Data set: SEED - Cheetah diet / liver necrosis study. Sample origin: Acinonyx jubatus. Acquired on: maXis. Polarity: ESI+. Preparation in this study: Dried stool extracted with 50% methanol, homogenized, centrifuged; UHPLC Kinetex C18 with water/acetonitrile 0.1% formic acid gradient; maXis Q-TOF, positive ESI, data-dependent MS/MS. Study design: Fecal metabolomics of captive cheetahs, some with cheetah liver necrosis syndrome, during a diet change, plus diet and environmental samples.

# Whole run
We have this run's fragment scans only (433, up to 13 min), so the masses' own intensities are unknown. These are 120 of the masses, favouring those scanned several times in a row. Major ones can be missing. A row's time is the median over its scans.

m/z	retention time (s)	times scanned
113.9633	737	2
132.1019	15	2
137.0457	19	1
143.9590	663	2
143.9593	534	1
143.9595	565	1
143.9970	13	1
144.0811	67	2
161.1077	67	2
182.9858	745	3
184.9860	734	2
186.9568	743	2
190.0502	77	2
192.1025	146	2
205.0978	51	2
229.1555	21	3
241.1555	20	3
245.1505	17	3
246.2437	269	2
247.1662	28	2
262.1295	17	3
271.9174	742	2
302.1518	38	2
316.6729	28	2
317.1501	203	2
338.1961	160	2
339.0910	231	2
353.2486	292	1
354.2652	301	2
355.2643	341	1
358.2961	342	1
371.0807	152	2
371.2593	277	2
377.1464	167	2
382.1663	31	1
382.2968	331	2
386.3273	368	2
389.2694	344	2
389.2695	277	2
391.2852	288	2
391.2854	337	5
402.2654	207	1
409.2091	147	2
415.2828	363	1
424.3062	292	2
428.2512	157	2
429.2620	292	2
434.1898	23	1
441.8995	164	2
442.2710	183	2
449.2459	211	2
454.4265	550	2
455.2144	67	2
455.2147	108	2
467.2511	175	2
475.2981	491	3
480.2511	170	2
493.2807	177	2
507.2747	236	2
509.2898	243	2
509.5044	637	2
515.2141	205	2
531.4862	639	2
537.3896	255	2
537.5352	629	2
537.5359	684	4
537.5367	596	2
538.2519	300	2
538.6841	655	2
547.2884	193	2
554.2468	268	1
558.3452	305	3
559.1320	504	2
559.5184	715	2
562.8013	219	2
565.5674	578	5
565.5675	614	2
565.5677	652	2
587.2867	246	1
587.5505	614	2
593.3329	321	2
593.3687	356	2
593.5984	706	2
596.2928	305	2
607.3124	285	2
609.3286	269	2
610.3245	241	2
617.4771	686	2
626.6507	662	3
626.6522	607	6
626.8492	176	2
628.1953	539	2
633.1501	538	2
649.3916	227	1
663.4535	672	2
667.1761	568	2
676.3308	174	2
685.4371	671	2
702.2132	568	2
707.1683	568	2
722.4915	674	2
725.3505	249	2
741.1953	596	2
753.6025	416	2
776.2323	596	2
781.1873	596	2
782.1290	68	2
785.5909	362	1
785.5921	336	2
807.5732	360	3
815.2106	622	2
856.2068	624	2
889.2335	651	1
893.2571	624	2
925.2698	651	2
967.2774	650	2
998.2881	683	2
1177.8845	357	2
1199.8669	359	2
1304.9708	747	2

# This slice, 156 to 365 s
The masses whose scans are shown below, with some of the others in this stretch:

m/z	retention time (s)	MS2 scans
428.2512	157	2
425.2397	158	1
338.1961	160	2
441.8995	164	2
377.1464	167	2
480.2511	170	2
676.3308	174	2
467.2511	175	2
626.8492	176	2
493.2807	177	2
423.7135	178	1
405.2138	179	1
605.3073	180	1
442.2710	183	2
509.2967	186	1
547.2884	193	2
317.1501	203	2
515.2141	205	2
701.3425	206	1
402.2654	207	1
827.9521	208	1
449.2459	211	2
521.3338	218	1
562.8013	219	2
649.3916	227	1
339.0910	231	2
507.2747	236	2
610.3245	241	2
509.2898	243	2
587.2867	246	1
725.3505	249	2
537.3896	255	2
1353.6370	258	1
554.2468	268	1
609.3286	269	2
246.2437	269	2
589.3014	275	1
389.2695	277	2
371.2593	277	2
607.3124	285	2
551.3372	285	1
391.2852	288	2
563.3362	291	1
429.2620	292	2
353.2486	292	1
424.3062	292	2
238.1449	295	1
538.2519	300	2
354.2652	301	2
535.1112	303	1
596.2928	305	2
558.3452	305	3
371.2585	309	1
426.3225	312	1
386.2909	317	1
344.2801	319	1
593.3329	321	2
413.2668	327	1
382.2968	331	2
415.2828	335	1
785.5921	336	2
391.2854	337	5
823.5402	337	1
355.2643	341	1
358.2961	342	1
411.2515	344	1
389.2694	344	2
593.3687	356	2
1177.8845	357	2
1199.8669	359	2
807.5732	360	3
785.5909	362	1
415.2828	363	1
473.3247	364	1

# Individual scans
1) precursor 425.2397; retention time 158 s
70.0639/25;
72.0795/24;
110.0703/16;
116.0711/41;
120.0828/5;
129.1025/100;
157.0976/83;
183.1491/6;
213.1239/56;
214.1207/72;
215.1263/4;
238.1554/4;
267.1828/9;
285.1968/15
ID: Tentative composition C20H33N4O6+.
Peak assignments: 116.0711: C5H10NO2+; 129.1025: C6H13N2O+; 157.0976: C7H13N2O2+; 183.1491: C10H19N2O+; 213.1239: C10H17N2O3+; 238.1554: C12H20N3O2+; 267.1828: C13H23N4O2+; 285.1968: C18H25N2O+

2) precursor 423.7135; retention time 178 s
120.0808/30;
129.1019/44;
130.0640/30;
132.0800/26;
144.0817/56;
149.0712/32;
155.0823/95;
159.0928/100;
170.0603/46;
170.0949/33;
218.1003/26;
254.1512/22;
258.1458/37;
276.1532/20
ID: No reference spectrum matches. Formula: undetermined. Low-mass fragments fit 144.0817 C10H10N+, 120.0808 C8H10N+.

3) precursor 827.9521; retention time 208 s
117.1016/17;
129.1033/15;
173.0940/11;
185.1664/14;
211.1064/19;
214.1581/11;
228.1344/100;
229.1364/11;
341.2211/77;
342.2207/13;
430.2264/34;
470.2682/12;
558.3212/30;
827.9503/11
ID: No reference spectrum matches. Formula: undetermined. Low-mass fragments fit 129.1033 C6H13N2O+, 117.1016 C5H13N2O+.

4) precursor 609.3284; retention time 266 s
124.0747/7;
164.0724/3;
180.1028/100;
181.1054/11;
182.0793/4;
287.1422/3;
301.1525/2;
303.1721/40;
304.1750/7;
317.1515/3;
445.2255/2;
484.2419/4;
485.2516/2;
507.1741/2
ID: Likely formula C33H44N4O7 ([M+H]+, ion C33H45N4O7+). Likely class: Tetrapyrroles and derivatives.
Peak assignments: 180.1028: C10H14NO2+; 303.1721: C17H23N2O3+

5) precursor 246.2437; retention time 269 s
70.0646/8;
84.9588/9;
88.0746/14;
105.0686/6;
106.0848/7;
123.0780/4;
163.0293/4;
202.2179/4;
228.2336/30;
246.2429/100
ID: The ion is C14H32NO2+. A better scan would help confirm this.

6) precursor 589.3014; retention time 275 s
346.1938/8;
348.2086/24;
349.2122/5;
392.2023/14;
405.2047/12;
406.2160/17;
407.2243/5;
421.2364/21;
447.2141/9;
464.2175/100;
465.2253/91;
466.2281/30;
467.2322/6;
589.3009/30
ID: Likely formula C33H40N4O6 ([M+H]+, ion C33H41N4O6+).
Chance of each structure for C33H40N4O6 [M+H]+: CC=C1C(=CC2=NC(=Cc3[nH]c(CC4NC(=O)C(CC)=C4C)c(C)c3CCC(=O)O)C(CCC(=O)O)=C2C)NC(=O)C1C (in silico) 0.13; none of these 0.87
Peak assignments: 348.2086: C22H26N3O+; 392.2023: C28H26NO+; 406.2160: C29H28NO+; 464.2175: C26H30N3O5+; 465.2253: C28H33O6+; 589.3009: C33H41N4O6+ precursor

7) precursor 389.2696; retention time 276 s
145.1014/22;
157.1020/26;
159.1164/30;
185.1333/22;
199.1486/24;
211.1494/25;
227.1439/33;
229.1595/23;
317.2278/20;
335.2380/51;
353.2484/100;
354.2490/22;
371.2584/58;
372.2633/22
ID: The ion is C24H37O4+. Likely class: Steroids and steroid derivatives.
Peak assignments: 145.1014: C11H13+; 157.1020: C12H13+; 159.1164: C12H15+; 185.1333: C14H17+; 199.1486: C15H19+; 211.1494: C16H19+; 227.1439: C16H19O+; 229.1595: C16H21O+; 317.2278: C24H29+; 335.2380: C24H31O+ (loss of 3 H2O); 353.2484: C24H33O2+ (loss of 2 H2O); 371.2584: C24H35O3+ (loss of H2O)

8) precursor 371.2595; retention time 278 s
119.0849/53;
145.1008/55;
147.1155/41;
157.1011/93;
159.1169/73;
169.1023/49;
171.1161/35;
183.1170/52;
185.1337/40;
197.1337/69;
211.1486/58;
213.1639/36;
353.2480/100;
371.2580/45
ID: The ion is C24H35O3+.
Peak assignments: 119.0849: C9H11+; 145.1008: C11H13+; 157.1011: C12H13+; 159.1169: C12H15+; 169.1023: C13H13+; 171.1161: C13H15+; 183.1170: C14H15+; 185.1337: C14H17+; 197.1337: C15H17+; 211.1486: C16H19+; 213.1639: C16H21+; 353.2480: C24H33O2+ (loss of H2O); 371.2580: C24H35O3+ precursor

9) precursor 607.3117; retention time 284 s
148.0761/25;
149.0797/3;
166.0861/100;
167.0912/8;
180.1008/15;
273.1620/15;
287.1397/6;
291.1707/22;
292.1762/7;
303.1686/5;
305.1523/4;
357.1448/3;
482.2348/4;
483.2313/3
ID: Likely formula C33H42N4O7 ([M+H]+, ion C33H43N4O7+). Likely class: Tetrapyrroles and derivatives.
Peak assignments: 148.0761: C9H10NO+; 166.0861: C9H12NO2+; 180.1008: C8H12N4O+•; 287.1397: C16H19N2O3+; 291.1707: C16H23N2O3+; 482.2348: C31H32NO4+

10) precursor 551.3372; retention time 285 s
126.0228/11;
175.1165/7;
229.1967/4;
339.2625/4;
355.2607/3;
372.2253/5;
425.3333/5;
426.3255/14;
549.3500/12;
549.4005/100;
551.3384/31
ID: The ion is C26H51N2O8S+. A better scan would help confirm this. Much of the strong signal is not assigned to this ion.

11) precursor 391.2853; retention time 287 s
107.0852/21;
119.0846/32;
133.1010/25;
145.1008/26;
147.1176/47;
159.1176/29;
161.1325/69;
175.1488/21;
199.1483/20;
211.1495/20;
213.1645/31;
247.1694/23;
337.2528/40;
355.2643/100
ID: Likely formula C24H38O4 ([M+H]+, ion C24H39O4+). Likely class: Steroids and steroid derivatives.
Chance of each structure: CC(CCC(=O)O)C1CCC2C3CC(=O)C4CC(O)CCC4(C)C3CCC12C as [M+H]+ 0.16; 3beta,7beta-Dihydroxychol-5-en-24-oic Acid, CC(CCC(=O)O)C1CCC2C3C(O)C=C4CC(O)CCC4(C)C3CCC12C as [M+H]+ 0.06; Muricholic acid, CC(CCC(=O)O)C1CCC2C3C(O)C(O)C4CC(O)CCC4(C)C3CCC12C as [M+H-H2O]+ 0.04; 12alpha-hydroxy-3-oxo-5beta-cholan-24-oate, CC(CCC(=O)O)C1CCC2C3CCC4CC(=O)CCC4(C)C3CC(O)C12C as [M+H]+ 0.04; none of these 0.70
Peak assignments: 107.0852: C8H11+; 133.1010: C10H13+; 145.1008: C11H13+; 147.1176: C11H15+; 159.1176: C12H15+; 161.1325: C12H17+; 175.1488: C13H19+; 199.1483: C15H19+; 211.1495: C16H19+; 213.1645: C16H21+; 247.1694: C16H23O2+; 337.2528: C24H33O+ (loss of 3 H2O); 355.2643: C24H35O2+ (loss of 2 H2O)

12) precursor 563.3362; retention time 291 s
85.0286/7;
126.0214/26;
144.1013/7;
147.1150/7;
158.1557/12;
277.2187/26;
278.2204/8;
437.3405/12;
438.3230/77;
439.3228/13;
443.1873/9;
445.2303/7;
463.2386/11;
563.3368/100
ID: Likely formula C27H50N2O8S ([M+H]+, ion C27H51N2O8S+).
Chance of each structure for C27H50N2O8S [M+H]+: C[N+](C)(C)CC(CC(=O)[O-])OC(=O)CCCCCCCC=CCCCCCCCC(=O)NCCS(=O)(=O)O (in silico) 0.22; none of these 0.78
Peak assignments: 85.0286: C4H5O2+; 144.1013: C7H14NO2+; 277.2187: C15H33O2S+; 463.2386: C22H39O8S+; 563.3368: C27H51N2O8S+ precursor

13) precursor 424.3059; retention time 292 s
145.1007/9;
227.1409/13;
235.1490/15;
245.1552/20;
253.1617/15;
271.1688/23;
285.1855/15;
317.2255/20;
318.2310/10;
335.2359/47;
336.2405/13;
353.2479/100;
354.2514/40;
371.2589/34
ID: Tentatively 7-Ketodeoxycholic acid, CC(CCC(=O)O)C1CCC2C3C(=O)CC4CC(O)CCC4(C)C3CC(O)C12C (C24H38O5, [M+NH4]+). Likely class: Steroids and steroid derivatives.
Chance of each structure for C24H38O5 [M+NH4]+: 7-Ketodeoxycholic acid, CC(CCC(=O)O)C1CCC2C3C(=O)CC4CC(O)CCC4(C)C3CC(O)C12C 0.65; none of these 0.35
Peak assignments: 145.1007: C11H13+; 335.2359: C24H31O+; 353.2479: C24H33O2+; 371.2589: C24H35O3+ (loss of 2 H2O + NH3)

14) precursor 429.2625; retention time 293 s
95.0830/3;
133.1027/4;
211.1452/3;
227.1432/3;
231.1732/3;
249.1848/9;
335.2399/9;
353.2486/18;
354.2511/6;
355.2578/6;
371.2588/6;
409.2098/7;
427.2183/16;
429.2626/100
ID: Comes out with scan 13, and together they fit one molecule, C24H38O5, as [M+NH4]+ there and [M+Na]+ here. Tentatively 7-Ketodeoxycholic acid, CC(CCC(=O)O)C1CCC2C3C(=O)CC4CC(O)CCC4(C)C3CC(O)C12C (C24H38O5, [M+Na]+).

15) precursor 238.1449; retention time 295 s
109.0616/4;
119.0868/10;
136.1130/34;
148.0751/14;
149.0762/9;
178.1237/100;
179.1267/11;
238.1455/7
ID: Likely formula C13H19NO3 ([M+H]+, ion C13H20NO3+).
Peak assignments: 136.1130: C9H14N+; 148.0751: C9H10NO+ (loss of C4H10O2); 178.1237: C11H16NO+ (loss of C2H4O2); 238.1455: C13H20NO3+ precursor

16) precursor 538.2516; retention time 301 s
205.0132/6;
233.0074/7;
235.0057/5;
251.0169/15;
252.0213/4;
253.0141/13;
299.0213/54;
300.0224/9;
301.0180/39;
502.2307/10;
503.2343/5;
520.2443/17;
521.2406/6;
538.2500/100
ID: Tentative composition C30H34F2N3O4+. A better scan would help confirm this.
Chance of each structure for C30H33F2N3O4 [M+H]+: CC(C)(O)c1ccc(CN2CCC(c3ccc4ncc(C5CCC(=O)NC5=O)cc4c3F)C(C)(O)C2)cc1F 0.17; Cc1cccc(C(F)F)c1Oc1ccc(C(C)(C)O)cc1-c1cn(C)c(=O)c2[nH]c(C(=O)NC(C)(C)C)cc12 0.04; none of these 0.79
Peak assignments: 502.2307: C30H30F2N3O2+ (loss of 2 H2O); 520.2443: C30H32F2N3O3+ (loss of H2O); 538.2500: C30H34F2N3O4+ precursor

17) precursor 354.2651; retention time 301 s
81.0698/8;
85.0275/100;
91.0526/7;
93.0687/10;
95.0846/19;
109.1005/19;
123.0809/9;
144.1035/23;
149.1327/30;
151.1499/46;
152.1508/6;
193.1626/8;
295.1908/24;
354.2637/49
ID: [M+H]+ of CAR 13:2, C20H35NO4 (rule-based lipid annotation).
Peak assignments: 81.0698: C6H9+; 109.1005: C8H13+; 123.0809: C8H11O+; 149.1327: C11H17+; 295.1908: C17H27O4+ (loss of C3H9N); 354.2637: C20H36NO4+ precursor

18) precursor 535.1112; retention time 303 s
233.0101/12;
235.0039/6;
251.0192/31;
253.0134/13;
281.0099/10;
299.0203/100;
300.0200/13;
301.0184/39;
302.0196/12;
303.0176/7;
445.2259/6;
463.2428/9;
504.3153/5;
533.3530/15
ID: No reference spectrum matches. Formula: undetermined.

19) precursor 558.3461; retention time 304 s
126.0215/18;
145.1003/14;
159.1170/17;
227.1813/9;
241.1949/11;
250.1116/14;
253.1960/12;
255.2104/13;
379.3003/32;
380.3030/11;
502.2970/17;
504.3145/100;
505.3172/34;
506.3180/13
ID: Likely formula C29H51NO7S ([M+H]+, ion C29H52NO7S+). Likely class: Steroids and steroid derivatives.
Chance of each structure for C29H51NO7S [M+H]+: CC(CCCC(C)C1CCC2C3C(O)CC4CC(O)CCC4(C)C3CC(O)C12C)C(=O)NCCS(=O)(=O)O 0.44; none of these 0.56
Peak assignments: 126.0215: C2H8NO3S+; 159.1170: C12H15+; 241.1949: C18H25+; 250.1116: C10H20NO4S+; 253.1960: C19H25+; 255.2104: C19H27+; 379.3003: C27H39O+; 504.3145: C29H46NO4S+ (loss of 3 H2O)

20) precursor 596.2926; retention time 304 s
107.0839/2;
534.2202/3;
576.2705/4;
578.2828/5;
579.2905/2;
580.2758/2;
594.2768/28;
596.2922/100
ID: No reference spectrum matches. Formula candidates: C30H43N3NaO8+, score 0.09. Neutral losses: H2O to 578.2828.

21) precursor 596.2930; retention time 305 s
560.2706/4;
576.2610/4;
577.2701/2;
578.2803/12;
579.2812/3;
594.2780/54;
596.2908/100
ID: C32H35FN9O2+ fits the precursor's mass; [M+H]+ of C32H34FN9O2. Structure not assigned.
Peak assignments: 560.2706: C32H31FN9+ (loss of 2 H2O); 578.2803: C32H33FN9O+ (loss of H2O); 596.2908: C32H35FN9O2+ precursor

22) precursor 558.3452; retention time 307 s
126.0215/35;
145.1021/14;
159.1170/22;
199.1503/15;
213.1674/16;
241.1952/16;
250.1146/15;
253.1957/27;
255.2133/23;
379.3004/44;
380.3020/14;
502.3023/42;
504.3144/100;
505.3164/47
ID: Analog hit: a known compound | CC(CCC(O)C(C)C(=O)NCCS(=O)(=O)O)C1CCC2C3C(O)CC4CC(O)CCC4(C)C3CC(O)C12C | [M+H]+ | delta -15.9949 | -O. Likely C29H51NO7S, observed as [M+H]+. Treat the relationship as a lead only.
Peak assignments: 126.0215: C2H8NO3S+; 145.1021: C11H13+; 159.1170: C12H15+; 213.1674: C13H25S+; 241.1952: C18H25+; 253.1957: C19H25+; 255.2133: C16H31S+; 379.3004: C27H39O+; 504.3144: C29H46NO4S+ (loss of 3 H2O)

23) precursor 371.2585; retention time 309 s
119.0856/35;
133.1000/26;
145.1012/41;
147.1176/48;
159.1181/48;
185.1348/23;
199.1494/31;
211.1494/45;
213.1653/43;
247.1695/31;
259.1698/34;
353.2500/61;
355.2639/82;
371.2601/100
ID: The ion is C24H35O3+. Likely class: Steroids and steroid derivatives.
Peak assignments: 119.0856: C9H11+; 145.1012: C11H13+; 147.1176: C11H15+; 199.1494: C15H19+; 211.1494: C16H19+; 213.1653: C16H21+; 247.1695: C16H23O2+; 259.1698: C17H23O2+; 353.2500: C24H33O2+ (loss of H2O); 371.2601: C24H35O3+ precursor

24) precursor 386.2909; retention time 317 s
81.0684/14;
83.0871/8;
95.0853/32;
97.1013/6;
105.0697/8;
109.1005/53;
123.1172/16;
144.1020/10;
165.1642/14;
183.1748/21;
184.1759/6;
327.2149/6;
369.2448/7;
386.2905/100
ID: Likely formula C21H39NO5 ([M+H]+, ion C21H40NO5+).
Peak assignments: 95.0853: C7H11+; 97.1013: C7H13+; 105.0697: C8H9+; 109.1005: C8H13+; 123.1172: C9H15+; 144.1020: C7H14NO2+; 165.1642: C12H21+; 183.1748: C12H23O+; 386.2905: C21H40NO5+ precursor

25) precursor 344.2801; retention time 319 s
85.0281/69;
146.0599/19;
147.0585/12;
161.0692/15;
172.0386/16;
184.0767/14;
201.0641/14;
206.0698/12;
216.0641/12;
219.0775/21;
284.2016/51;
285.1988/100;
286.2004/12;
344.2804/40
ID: Tentative composition C19H38NO4+. Much of the strong signal is not assigned to this ion.

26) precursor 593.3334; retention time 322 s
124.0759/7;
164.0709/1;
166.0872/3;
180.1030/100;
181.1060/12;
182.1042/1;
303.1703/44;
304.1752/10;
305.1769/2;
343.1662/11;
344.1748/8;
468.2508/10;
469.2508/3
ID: Tentatively Urobilinogen, CCC1=C(C)C(Cc2[nH]c(Cc3[nH]c(CC4NC(=O)C(C)=C4CC)c(C)c3CCC(=O)O)c(CCC(=O)O)c2C)NC1=O (C33H44N4O6, [M+H]+). Likely class: Tetrapyrroles and derivatives.
Chance of each structure for C33H44N4O6 [M+H]+: Urobilinogen, CCC1=C(C)C(Cc2[nH]c(Cc3[nH]c(CC4NC(=O)C(C)=C4CC)c(C)c3CCC(=O)O)c(CCC(=O)O)c2C)NC1=O 0.65; CCC1=C(C)C(Cc2[nH]c(Cc3[nH]c(CC4NC(=O)C(CC)=C4C)c(C)c3CCC(=O)O)c(CCC(=O)O)c2C)NC1=O 0.06; none of these 0.29
Peak assignments: 124.0759: C7H10NO+; 180.1030: C10H14NO2+; 303.1703: C17H23N2O3+; 343.1662: C19H23N2O4+; 344.1748: C22H22N3O+; 468.2508: C26H34N3O5+

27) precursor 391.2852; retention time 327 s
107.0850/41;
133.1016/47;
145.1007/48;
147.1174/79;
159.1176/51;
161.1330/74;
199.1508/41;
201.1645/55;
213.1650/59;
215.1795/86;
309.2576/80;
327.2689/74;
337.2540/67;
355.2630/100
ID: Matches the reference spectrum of 12-Ketolithocholic acid. Formula C24H38O4, ion [M+H]+, structure CC(CCC(=O)O)C1CCC2C3CCC4CC(O)CCC4(C)C3CC(=O)C12C. Compound class: Steroids and steroid derivatives.
Peak assignments: 107.0850: C8H11+; 133.1016: C10H13+; 145.1007: C11H13+; 147.1174: C11H15+; 159.1176: C12H15+; 161.1330: C12H17+; 201.1645: C15H21+; 213.1650: C16H21+; 215.1795: C16H23+; 309.2576: C23H33+; 327.2689: C23H35O+ (loss of CH2O2 + H2O); 337.2540: C24H33O+ (loss of 3 H2O); 355.2630: C24H35O2+ (loss of 2 H2O)

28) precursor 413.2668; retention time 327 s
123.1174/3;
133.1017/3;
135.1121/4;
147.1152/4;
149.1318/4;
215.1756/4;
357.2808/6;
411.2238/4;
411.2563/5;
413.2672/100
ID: Tentative composition C24H38NaO4+.
Peak assignments: 123.1174: C9H15+; 133.1017: C10H13+; 149.1318: C11H17+; 413.2672: C24H38NaO4+ precursor

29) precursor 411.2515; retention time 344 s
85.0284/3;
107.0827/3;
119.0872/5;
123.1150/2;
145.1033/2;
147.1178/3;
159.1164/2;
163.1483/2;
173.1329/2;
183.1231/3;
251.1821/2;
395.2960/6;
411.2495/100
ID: Tentative composition C24H36NaO4+.
Chance of each structure for C24H36O4 [M+Na]+: C=C(C)CCC1(C)C2=CCCC(C)(CC(O)C3=CC(=O)OC3O)C2CCC1C 0.08; C=C(C)CCCC1(C)CCCC2C1=CCC(C)C2CC(O)C1=CC(=O)OC1O 0.06; none of these 0.86
Peak assignments: 85.0284: C4H5O2+; 147.1178: C11H15+; 159.1164: C12H15+; 163.1483: C12H19+; 173.1329: C13H17+; 411.2495: C24H36NaO4+ precursor

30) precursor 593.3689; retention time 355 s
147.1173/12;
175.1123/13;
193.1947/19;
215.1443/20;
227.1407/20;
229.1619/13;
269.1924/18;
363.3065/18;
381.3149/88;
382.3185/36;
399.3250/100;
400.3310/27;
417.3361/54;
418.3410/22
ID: Likely formula C33H52O9 ([M+H]+, ion C33H53O9+).
Peak assignments: 147.1173: C11H15+; 175.1123: C12H15O+; 193.1947: C14H25+; 215.1443: C15H19O+; 363.3065: C27H39+; 381.3149: C27H41O+; 399.3250: C27H43O2+; 417.3361: C27H45O3+

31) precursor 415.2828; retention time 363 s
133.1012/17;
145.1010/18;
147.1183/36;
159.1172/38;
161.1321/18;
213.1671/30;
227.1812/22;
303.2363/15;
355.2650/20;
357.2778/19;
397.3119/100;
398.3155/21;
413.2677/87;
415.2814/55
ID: The ion is C24H40NaO4+.

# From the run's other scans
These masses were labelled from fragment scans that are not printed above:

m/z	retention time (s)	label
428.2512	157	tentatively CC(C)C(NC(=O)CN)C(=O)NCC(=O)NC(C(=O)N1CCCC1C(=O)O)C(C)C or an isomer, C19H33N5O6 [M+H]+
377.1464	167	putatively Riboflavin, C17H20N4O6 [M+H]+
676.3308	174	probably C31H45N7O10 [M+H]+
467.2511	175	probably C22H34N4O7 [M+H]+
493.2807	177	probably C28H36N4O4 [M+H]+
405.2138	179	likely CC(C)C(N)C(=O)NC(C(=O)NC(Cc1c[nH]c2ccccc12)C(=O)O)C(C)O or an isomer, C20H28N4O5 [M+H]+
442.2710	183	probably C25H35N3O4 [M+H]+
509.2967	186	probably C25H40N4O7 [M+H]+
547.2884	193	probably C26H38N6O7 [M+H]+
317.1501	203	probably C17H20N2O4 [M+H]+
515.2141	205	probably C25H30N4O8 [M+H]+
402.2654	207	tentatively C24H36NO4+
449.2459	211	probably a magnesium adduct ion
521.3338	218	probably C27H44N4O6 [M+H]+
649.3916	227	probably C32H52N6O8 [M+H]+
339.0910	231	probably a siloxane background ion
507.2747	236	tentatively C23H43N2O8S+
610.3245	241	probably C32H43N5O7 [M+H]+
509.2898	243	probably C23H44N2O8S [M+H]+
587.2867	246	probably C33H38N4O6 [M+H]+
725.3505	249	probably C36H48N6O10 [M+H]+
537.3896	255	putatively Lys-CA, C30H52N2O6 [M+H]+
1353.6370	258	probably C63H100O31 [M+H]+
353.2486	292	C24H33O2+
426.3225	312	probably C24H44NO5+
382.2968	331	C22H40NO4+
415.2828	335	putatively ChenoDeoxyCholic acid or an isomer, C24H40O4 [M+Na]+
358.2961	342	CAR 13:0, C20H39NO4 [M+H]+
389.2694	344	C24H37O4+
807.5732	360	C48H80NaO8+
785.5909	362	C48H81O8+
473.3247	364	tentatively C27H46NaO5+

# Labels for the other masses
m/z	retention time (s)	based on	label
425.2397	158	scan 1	tentatively C20H33N4O6+
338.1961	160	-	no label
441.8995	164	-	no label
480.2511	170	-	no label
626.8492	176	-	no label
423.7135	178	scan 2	no label
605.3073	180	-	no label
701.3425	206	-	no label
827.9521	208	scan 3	no label
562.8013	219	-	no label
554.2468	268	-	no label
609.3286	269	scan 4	probably C33H44N4O7 [M+H]+
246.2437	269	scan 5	probably C14H32NO2+
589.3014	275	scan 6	probably C33H40N4O6 [M+H]+
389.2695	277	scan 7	C24H37O4+
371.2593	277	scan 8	C24H35O3+
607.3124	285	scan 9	probably C33H42N4O7 [M+H]+
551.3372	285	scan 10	probably C26H51N2O8S+ (the spectrum may be mixed)
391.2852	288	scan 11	probably C24H38O4 [M+H]+
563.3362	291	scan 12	probably C27H50N2O8S [M+H]+
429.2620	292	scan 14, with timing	probably [M+Na]+ of the molecule that gives 424.3062 (tentatively 7-Ketodeoxycholic acid)
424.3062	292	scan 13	tentatively 7-Ketodeoxycholic acid, C24H38O5 [M+NH4]+
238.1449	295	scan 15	probably C13H19NO3 [M+H]+
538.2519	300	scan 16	tentatively C30H34F2N3O4+
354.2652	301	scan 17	CAR 13:2, C20H35NO4 [M+H]+
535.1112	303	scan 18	no label
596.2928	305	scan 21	probably C32H34FN9O2 [M+H]+
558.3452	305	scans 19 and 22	probably C29H51NO7S [M+H]+
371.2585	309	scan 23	C24H35O3+
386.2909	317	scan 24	probably C21H39NO5 [M+H]+
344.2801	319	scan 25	tentatively C19H38NO4+ (the spectrum may be mixed)
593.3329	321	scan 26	tentatively Urobilinogen, C33H44N4O6 [M+H]+
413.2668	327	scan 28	tentatively C24H38NaO4+
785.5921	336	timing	probably [2M+H]+ of the molecule that gives 415.2828 (putatively ChenoDeoxyCholic acid or an isomer)
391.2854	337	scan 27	putatively 12-Ketolithocholic acid, C24H38O4 [M+H]+
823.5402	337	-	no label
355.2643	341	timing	probably [M+H-2H2O]+ of the molecule that gives 391.2854 (putatively 12-Ketolithocholic acid)
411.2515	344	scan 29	tentatively C24H36NaO4+
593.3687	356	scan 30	probably C33H52O9 [M+H]+
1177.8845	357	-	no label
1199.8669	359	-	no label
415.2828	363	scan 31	probably C24H40NaO4+

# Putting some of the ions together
- At 292 s, 2 masses probably come from one molecule, tentatively 7-Ketodeoxycholic acid (C24H38O5): 424.3062 [M+NH4]+ and 429.2620 [M+Na]+.
- At 335 s, 2 masses probably come from one molecule, putatively ChenoDeoxyCholic acid or an isomer (C24H40O4): 415.2828 [M+Na]+ and 785.5921 [2M+H]+.
- At 337 s, 2 masses probably come from one molecule, putatively 12-Ketolithocholic acid (C24H38O4): 391.2854 [M+H]+ and 355.2643 [M+H-2H2O]+.